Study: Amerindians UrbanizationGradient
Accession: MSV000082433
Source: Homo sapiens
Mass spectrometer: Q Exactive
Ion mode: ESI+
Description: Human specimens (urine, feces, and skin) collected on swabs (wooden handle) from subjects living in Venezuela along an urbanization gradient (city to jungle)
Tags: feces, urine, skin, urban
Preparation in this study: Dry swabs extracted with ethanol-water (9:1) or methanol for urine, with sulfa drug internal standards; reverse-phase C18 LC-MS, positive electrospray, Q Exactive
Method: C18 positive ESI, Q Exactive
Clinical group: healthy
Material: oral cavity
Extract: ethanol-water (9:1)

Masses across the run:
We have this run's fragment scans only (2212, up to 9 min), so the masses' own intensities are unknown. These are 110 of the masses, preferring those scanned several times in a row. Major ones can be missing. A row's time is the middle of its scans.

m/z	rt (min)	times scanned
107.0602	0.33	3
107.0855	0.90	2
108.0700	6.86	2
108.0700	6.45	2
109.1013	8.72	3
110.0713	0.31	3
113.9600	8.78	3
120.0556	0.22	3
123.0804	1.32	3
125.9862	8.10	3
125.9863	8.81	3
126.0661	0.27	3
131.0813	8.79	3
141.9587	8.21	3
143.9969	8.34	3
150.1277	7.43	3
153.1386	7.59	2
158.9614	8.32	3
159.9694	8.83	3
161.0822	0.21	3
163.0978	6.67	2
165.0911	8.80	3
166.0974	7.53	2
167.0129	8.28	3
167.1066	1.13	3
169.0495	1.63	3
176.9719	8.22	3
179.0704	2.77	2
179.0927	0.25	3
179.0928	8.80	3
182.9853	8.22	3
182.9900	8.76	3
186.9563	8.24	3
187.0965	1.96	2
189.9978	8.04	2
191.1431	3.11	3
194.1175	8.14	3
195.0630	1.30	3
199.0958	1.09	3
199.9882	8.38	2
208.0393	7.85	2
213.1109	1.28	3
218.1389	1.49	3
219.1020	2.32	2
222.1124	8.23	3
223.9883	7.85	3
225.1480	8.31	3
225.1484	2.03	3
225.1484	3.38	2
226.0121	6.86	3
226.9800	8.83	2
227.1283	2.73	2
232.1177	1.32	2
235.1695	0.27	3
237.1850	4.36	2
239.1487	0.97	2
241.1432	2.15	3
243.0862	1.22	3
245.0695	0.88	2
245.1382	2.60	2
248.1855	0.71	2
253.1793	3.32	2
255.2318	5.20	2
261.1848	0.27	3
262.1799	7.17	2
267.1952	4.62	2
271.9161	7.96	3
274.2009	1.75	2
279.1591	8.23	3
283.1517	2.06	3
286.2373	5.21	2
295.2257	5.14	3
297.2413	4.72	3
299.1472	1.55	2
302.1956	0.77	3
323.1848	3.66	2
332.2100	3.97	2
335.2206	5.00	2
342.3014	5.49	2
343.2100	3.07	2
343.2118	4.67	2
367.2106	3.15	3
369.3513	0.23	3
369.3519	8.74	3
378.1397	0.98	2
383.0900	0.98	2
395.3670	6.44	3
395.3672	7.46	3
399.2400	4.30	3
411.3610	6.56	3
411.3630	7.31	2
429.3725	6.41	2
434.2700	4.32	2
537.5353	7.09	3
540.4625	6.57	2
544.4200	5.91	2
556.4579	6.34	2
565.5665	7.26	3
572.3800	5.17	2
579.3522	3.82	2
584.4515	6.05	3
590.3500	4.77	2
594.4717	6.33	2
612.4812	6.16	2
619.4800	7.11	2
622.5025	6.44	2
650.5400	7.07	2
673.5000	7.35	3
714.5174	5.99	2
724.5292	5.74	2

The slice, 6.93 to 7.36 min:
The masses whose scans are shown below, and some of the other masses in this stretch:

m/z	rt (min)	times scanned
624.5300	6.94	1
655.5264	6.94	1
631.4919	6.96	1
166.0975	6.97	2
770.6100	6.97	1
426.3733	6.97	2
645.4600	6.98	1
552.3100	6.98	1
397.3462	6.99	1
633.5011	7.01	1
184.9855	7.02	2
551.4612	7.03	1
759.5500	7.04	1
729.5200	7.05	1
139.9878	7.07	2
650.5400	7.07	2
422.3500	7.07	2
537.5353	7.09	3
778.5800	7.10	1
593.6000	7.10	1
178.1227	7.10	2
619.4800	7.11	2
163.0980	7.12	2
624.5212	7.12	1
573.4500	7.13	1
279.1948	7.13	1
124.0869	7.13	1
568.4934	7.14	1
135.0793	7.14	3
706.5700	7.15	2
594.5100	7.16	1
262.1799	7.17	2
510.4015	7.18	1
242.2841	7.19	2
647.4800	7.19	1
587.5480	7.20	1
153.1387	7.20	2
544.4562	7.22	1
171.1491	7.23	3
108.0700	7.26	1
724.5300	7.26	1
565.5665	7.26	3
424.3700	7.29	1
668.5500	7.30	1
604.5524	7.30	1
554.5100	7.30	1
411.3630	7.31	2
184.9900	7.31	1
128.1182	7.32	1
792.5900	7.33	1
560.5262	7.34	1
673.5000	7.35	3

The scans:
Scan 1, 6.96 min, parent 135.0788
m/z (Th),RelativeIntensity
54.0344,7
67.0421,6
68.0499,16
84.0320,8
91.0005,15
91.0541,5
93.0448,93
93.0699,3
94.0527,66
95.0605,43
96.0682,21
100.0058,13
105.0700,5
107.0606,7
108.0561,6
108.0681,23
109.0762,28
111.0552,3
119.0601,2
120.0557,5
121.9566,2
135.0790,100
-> Precursor loses HCN to 108.0681. By mass alone: 120.0557 C6H6N3+, 107.0606 C6H7N2+, 105.0700 C8H9+, 95.0605 C5H7N2+, 93.0448 C5H5N2+, 91.0541 C7H7+, 68.0499 C4H6N+.

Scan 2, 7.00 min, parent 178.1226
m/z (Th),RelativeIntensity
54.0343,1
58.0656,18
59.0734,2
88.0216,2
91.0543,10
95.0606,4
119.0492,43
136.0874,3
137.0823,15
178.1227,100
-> The ion is C11H16NO+. Confidence 1.00.
Assigned peaks:
  58.0656 C3H8N+
  91.0543 C7H7+ (C4H9NO lost)
  119.0492 C8H7O+ (C3H9N lost)
  178.1227 C11H16NO+ precursor
Candidates for C11H16NO [M]+, with the chance of each:
  trimethyl(phenacyl)azanium, C[N+](C)(C)CC(=O)c1ccccc1, p=0.45
  (4-formylphenyl)methyl-trimethylazanium, C[N+](C)(C)Cc1ccc(C=O)cc1, p=0.07
  trimethyl-(2-oxo-1-phenylethyl)azanium, C[N+](C)(C)C(C=O)c1ccccc1, p=0.04
  something else, p=0.44

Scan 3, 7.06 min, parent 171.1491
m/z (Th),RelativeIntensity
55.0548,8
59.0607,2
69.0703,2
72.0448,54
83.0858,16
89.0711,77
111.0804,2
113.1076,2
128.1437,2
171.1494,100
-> Likely formula C9H18N2O ([M+H]+, ion C9H19N2O+). Confidence 0.90.
Assigned peaks:
  55.0548 C4H7+
  72.0448 C3H6NO+ (C6H13N lost)
  83.0858 C6H11+ (C3H8N2O lost)
  89.0711 C3H9N2O+ (C6H10 lost)
  171.1494 C9H19N2O+ precursor
Candidates for C9H18N2O [M+H]+, with the chance of each:
  3-Cyclohexyl-1,1-dimethylurea, CN(C)C(=O)NC1CCCCC1, p=0.28
  something else, p=0.72

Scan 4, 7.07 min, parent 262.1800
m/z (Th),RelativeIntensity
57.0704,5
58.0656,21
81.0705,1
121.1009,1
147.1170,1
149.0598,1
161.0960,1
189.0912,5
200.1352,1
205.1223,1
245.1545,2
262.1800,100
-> The ion is C16H24NO2+. Confidence 1.00.
Assigned peaks:
  57.0704 C4H9+
  58.0656 C3H8N+
  81.0705 C6H9+
  147.1170 C11H15+
  149.0598 C9H9O2+
  161.0960 C11H13O+
  189.0912 C12H13O2+ (C4H11N lost)
  205.1223 C13H17O2+ (C3H7N lost)
  245.1545 C16H21O2+ (NH3 lost)
  262.1800 C16H24NO2+ precursor

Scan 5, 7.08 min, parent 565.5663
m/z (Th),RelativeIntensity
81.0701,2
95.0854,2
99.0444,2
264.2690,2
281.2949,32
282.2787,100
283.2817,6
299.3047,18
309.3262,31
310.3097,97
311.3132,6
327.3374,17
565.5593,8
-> [M+H]+ of C36H72N2O2; probably N-[2-(hexadecanoylamino)ethyl]octadecanamide, CCCCCCCCCCCCCCCCCC(=O)NCCNC(=O)CCCCCCCCCCCCCCC or a near isomer. Confidence 0.73. Likely class: Fatty Acyls.
Assigned peaks:
  281.2949 C18H37N2+
  282.2787 C18H36NO+
  299.3047 C18H39N2O+
  309.3262 C20H41N2+
  310.3097 C20H40NO+
  327.3374 C20H43N2O+

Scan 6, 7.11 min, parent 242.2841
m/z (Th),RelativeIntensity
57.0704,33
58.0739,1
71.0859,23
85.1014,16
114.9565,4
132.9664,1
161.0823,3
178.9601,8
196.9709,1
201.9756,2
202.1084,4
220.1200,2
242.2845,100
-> The ion is C16H36N+. Confidence 0.98. Likely class: Organonitrogen compounds. This scan alone may not settle the call.
Assigned peaks:
  57.0704 C4H9+
  71.0859 C5H11+
  85.1014 C6H13+
  242.2845 C16H36N+ precursor

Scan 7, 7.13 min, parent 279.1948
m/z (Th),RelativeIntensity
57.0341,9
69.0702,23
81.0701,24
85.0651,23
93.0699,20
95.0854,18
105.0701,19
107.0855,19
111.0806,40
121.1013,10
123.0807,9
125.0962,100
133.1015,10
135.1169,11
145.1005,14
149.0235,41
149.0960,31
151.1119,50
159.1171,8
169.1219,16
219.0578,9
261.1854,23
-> The ion is C17H27O3+. Confidence 1.00.
Assigned peaks:
  57.0341 C3H5O+
  69.0702 C5H9+
  81.0701 C6H9+
  85.0651 C5H9O+
  93.0699 C7H9+
  95.0854 C7H11+
  105.0701 C8H9+
  107.0855 C8H11+
  111.0806 C7H11O+
  135.1169 C10H15+
  145.1005 C11H13+
  149.0960 C10H13O+
  151.1119 C10H15O+
  159.1171 C12H15+
  169.1219 C10H17O2+
  261.1854 C17H25O2+ (H2O lost)

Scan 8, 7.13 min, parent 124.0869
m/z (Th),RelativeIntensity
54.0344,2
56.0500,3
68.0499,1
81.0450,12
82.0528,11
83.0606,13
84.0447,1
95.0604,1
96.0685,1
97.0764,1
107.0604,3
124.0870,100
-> The ion is C6H10N3+. Confidence 1.00.
Assigned peaks:
  54.0344 C3H4N+ (C3H6N2 lost)
  56.0500 C3H6N+ (C3H4N2 lost)
  68.0499 C4H6N+ (C2H4N2 lost)
  81.0450 C4H5N2+ (C2H5N lost)
  83.0606 C4H7N2+ (C2H3N lost)
  95.0604 C5H7N2+ (CH3N lost)
  97.0764 C5H9N2+ (HCN lost)
  107.0604 C6H7N2+ (NH3 lost)
  124.0870 C6H10N3+ precursor

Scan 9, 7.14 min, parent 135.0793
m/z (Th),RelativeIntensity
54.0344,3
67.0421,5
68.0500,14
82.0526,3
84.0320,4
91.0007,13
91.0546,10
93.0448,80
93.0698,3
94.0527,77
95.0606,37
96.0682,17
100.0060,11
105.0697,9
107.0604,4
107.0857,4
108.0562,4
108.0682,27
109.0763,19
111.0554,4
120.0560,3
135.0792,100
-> Precursor loses HCN to 108.0682, CH2O to 105.0697. By mass alone: 107.0604 C6H7N2+, 105.0697 C8H9+, 95.0606 C5H7N2+, 93.0448 C5H5N2+, 91.0546 C7H7+, 68.0500 C4H6N+.

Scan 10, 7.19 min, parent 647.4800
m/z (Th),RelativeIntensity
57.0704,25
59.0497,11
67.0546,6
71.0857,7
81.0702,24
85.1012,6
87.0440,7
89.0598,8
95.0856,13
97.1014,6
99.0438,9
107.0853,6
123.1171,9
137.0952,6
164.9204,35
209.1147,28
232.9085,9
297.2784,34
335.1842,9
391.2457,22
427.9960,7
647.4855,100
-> By mass alone: 123.1171 C9H15+, 107.0853 C8H11+, 97.1014 C7H13+, 95.0856 C7H11+, 89.0598 C4H9O2+, 87.0440 C4H7O2+, 85.1012 C6H13+, 81.0702 C6H9+, 71.0857 C5H11+, 67.0546 C5H7+, 59.0497 C3H7O+, 57.0704 C4H9+. Often a marker: 89.0598 (polyethylene glycol unit); isomers are possible.

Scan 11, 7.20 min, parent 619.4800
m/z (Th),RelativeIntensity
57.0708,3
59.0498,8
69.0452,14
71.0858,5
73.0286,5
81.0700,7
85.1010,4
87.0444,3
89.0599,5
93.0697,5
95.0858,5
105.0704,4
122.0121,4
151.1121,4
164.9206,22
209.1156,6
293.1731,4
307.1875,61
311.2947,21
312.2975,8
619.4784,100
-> Best ion formula, uncertain: C33H68N2O6P+. This scan alone may not settle the call.

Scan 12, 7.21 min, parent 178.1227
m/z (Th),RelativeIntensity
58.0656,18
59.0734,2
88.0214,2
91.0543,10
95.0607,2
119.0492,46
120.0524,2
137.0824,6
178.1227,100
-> The ion is C11H16NO+. Confidence 1.00. Likely class: Benzene and substituted derivatives.
Assigned peaks:
  58.0656 C3H8N+
  91.0543 C7H7+ (C4H9NO lost)
  119.0492 C8H7O+ (C3H9N lost)
  178.1227 C11H16NO+ precursor
Candidates for C11H16NO [M]+, with the chance of each:
  (3-formylphenyl)methyl-trimethylazanium, C[N+](C)(C)Cc1cccc(C=O)c1, p=0.18
  (2-formylphenyl)methyl-trimethylazanium, C[N+](C)(C)Cc1ccccc1C=O, p=0.18
  trimethyl(phenacyl)azanium, C[N+](C)(C)CC(=O)c1ccccc1, p=0.16
  (4-formylphenyl)methyl-trimethylazanium, C[N+](C)(C)Cc1ccc(C=O)cc1, p=0.04
  something else, p=0.44

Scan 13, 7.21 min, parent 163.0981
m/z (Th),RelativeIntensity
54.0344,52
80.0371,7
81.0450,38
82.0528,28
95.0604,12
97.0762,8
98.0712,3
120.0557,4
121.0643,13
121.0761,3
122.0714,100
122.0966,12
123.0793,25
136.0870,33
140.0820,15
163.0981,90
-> The ion is C8H11N4+. Confidence 1.00.
Assigned peaks:
  54.0344 C3H4N+
  81.0450 C4H5N2+ (C4H6N2 lost)
  95.0604 C5H7N2+ (C3H4N2 lost)
  97.0762 C5H9N2+ (C3H2N2 lost)
  120.0557 C6H6N3+ (C2H5N lost)
  121.0643 C6H7N3+•
  122.0714 C6H8N3+ (C2H3N lost)
  136.0870 C7H10N3+ (HCN lost)
  163.0981 C8H11N4+ precursor

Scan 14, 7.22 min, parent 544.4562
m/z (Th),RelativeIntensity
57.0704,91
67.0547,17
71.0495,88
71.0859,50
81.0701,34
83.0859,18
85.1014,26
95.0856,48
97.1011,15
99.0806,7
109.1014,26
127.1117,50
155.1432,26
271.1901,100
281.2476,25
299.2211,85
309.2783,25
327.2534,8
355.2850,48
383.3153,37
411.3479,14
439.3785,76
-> Likely formula C31H58O6 ([M+NH4]+, ion C31H62NO6+). Confidence 0.82. Likely class: Glycerolipids.
Assigned peaks:
  57.0704 C4H9+
  67.0547 C5H7+
  71.0495 C4H7O+
  71.0859 C5H11+
  81.0701 C6H9+
  83.0859 C6H11+
  85.1014 C6H13+
  95.0856 C7H11+
  97.1011 C7H13+
  99.0806 C6H11O+
  109.1014 C8H13+
  127.1117 C8H15O+
  155.1432 C10H19O+
  271.1901 C15H27O4+
  281.2476 C18H33O2+
  299.2211 C17H31O4+
  309.2783 C20H37O2+
  327.2534 C19H35O4+
  355.2850 C21H39O4+
  383.3153 C23H43O4+
  411.3479 C25H47O4+
  439.3785 C27H51O4+

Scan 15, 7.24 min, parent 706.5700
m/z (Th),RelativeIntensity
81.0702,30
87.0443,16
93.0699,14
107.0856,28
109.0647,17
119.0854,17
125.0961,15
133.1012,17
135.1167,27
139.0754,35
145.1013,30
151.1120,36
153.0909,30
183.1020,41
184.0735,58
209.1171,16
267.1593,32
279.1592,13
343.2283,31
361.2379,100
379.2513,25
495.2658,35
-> By mass alone: 151.1120 C10H15O+, 145.1013 C11H13+, 135.1167 C10H15+, 119.0854 C9H11+, 109.0647 C7H9O+, 107.0856 C8H11+, 93.0699 C7H9+, 87.0443 C4H7O2+, 81.0702 C6H9+.

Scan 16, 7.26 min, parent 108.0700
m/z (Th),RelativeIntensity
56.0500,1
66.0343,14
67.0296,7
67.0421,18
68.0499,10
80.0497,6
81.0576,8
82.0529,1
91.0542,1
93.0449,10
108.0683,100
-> By mass alone: 93.0449 C5H5N2+, 80.0497 C5H6N+, 68.0499 C4H6N+, 67.0296 C3H3N2+, 66.0343 C4H4N+.

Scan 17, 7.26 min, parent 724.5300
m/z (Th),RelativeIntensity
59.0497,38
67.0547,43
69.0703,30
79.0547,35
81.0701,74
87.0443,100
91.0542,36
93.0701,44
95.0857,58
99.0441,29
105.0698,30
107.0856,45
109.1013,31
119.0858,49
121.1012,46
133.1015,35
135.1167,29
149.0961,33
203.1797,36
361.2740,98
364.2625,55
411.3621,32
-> The ion is C41H75NO7P+. Confidence 1.00. Likely class: Glycerophospholipids.
Assigned peaks:
  59.0497 C3H7O+
  67.0547 C5H7+
  69.0703 C5H9+
  79.0547 C6H7+
  81.0701 C6H9+
  87.0443 C4H7O2+
  91.0542 C7H7+
  93.0701 C7H9+
  95.0857 C7H11+
  99.0441 C5H7O2+
  105.0698 C8H9+
  107.0856 C8H11+
  109.1013 C8H13+
  119.0858 C9H11+
  135.1167 C10H15+
  149.0961 C10H13O+
  203.1797 C15H23+
  361.2740 C23H37O3+
  411.3621 C29H47O+

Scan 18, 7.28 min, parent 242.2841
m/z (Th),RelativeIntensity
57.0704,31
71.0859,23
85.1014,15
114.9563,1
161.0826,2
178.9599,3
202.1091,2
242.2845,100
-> The ion is C16H36N+. Confidence 1.00. Likely class: Organonitrogen compounds.
Assigned peaks:
  57.0704 C4H9+
  71.0859 C5H11+
  85.1014 C6H13+
  242.2845 C16H36N+ precursor

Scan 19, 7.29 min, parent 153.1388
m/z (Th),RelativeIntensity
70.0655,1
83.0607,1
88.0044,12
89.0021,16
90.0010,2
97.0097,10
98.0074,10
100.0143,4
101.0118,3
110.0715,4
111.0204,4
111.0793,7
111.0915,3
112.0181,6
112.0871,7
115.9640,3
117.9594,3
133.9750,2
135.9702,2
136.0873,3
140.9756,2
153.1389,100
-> The ion is C9H17N2+. This ion alone may not settle the call.

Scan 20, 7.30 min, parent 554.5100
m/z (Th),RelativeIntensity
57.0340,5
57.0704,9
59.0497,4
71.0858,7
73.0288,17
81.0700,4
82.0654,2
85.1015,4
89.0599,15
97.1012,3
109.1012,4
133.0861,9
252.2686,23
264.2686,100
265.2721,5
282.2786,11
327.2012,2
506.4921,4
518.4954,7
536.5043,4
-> By mass alone: 89.0599 C4H9O2+, 73.0288 C3H5O2+, 71.0858 C5H11+, 57.0704 C4H9+.

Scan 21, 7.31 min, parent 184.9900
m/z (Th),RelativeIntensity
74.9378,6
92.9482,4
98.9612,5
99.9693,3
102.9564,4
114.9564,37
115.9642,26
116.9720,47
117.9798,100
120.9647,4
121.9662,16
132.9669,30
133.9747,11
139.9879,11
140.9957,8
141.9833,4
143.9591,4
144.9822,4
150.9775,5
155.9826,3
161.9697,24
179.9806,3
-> Likely inorganic or metal-containing ion. Confidence 0.80.

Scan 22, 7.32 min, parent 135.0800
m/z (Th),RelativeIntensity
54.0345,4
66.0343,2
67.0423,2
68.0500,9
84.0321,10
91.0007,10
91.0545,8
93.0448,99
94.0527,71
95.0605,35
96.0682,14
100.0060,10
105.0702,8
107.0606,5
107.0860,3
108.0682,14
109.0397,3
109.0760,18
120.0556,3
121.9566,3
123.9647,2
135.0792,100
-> Best ion formula, uncertain: C9H11O+. Possibly formed in the source. Some main peaks are unassigned, so the spectrum may be mixed.

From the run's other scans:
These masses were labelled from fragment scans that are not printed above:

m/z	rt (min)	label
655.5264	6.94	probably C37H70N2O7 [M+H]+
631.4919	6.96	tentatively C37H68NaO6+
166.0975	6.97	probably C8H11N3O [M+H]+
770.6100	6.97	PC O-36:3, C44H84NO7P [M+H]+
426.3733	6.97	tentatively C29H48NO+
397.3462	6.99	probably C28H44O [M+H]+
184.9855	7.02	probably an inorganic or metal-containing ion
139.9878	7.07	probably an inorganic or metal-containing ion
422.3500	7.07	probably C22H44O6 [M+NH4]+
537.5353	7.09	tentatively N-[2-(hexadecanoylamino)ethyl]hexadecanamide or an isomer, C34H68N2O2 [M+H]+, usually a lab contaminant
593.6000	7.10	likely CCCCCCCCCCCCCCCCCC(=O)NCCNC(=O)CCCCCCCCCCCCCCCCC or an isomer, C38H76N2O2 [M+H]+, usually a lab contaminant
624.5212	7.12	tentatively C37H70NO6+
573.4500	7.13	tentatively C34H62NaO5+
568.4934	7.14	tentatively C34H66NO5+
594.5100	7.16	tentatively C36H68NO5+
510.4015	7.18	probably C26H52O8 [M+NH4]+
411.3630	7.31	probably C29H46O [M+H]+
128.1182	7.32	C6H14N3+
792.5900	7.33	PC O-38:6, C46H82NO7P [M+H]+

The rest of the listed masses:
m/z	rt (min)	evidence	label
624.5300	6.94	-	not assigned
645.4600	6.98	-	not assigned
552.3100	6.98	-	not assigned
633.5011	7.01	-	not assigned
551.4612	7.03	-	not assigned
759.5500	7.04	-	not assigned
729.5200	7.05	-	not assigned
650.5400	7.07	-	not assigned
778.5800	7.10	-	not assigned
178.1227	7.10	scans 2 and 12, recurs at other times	C11H16NO+ (perhaps background, or a peak's tail)
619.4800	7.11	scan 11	tentatively C33H68N2O6P+
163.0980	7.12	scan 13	C8H11N4+
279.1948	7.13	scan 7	C17H27O3+
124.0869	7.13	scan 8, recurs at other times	C6H10N3+ (perhaps background, or a peak's tail)
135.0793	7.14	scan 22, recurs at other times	tentatively C9H11O+ (the spectrum may be mixed) (perhaps background, or a peak's tail)
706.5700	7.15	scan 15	not assigned
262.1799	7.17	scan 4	C16H24NO2+
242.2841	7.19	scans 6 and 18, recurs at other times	probably C16H36N+ (perhaps background, or a peak's tail)
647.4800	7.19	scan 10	not assigned
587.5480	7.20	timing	probably [M+Na]+ of the molecule that gives 565.5665 (likely N-[2-(hexadecanoylamino)ethyl]octadecanamide or an isomer), usually a lab contaminant
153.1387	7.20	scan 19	probably C9H17N2+
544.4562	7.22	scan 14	probably C31H58O6 [M+NH4]+
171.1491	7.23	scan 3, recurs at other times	probably C9H18N2O [M+H]+ (perhaps background, or a peak's tail)
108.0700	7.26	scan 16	not assigned
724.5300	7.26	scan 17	C41H75NO7P+
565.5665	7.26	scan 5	likely N-[2-(hexadecanoylamino)ethyl]octadecanamide or an isomer, C36H72N2O2 [M+H]+, usually a lab contaminant
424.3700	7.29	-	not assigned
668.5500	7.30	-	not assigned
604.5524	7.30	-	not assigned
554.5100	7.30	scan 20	not assigned
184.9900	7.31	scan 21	probably an inorganic or metal-containing ion
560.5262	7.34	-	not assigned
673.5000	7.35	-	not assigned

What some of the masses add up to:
- At 7.26 min, 2 masses probably come from one molecule, likely N-[2-(hexadecanoylamino)ethyl]octadecanamide or an isomer (C36H72N2O2), usually a lab contaminant: 565.5665 [M+H]+ and 587.5480 [M+Na]+.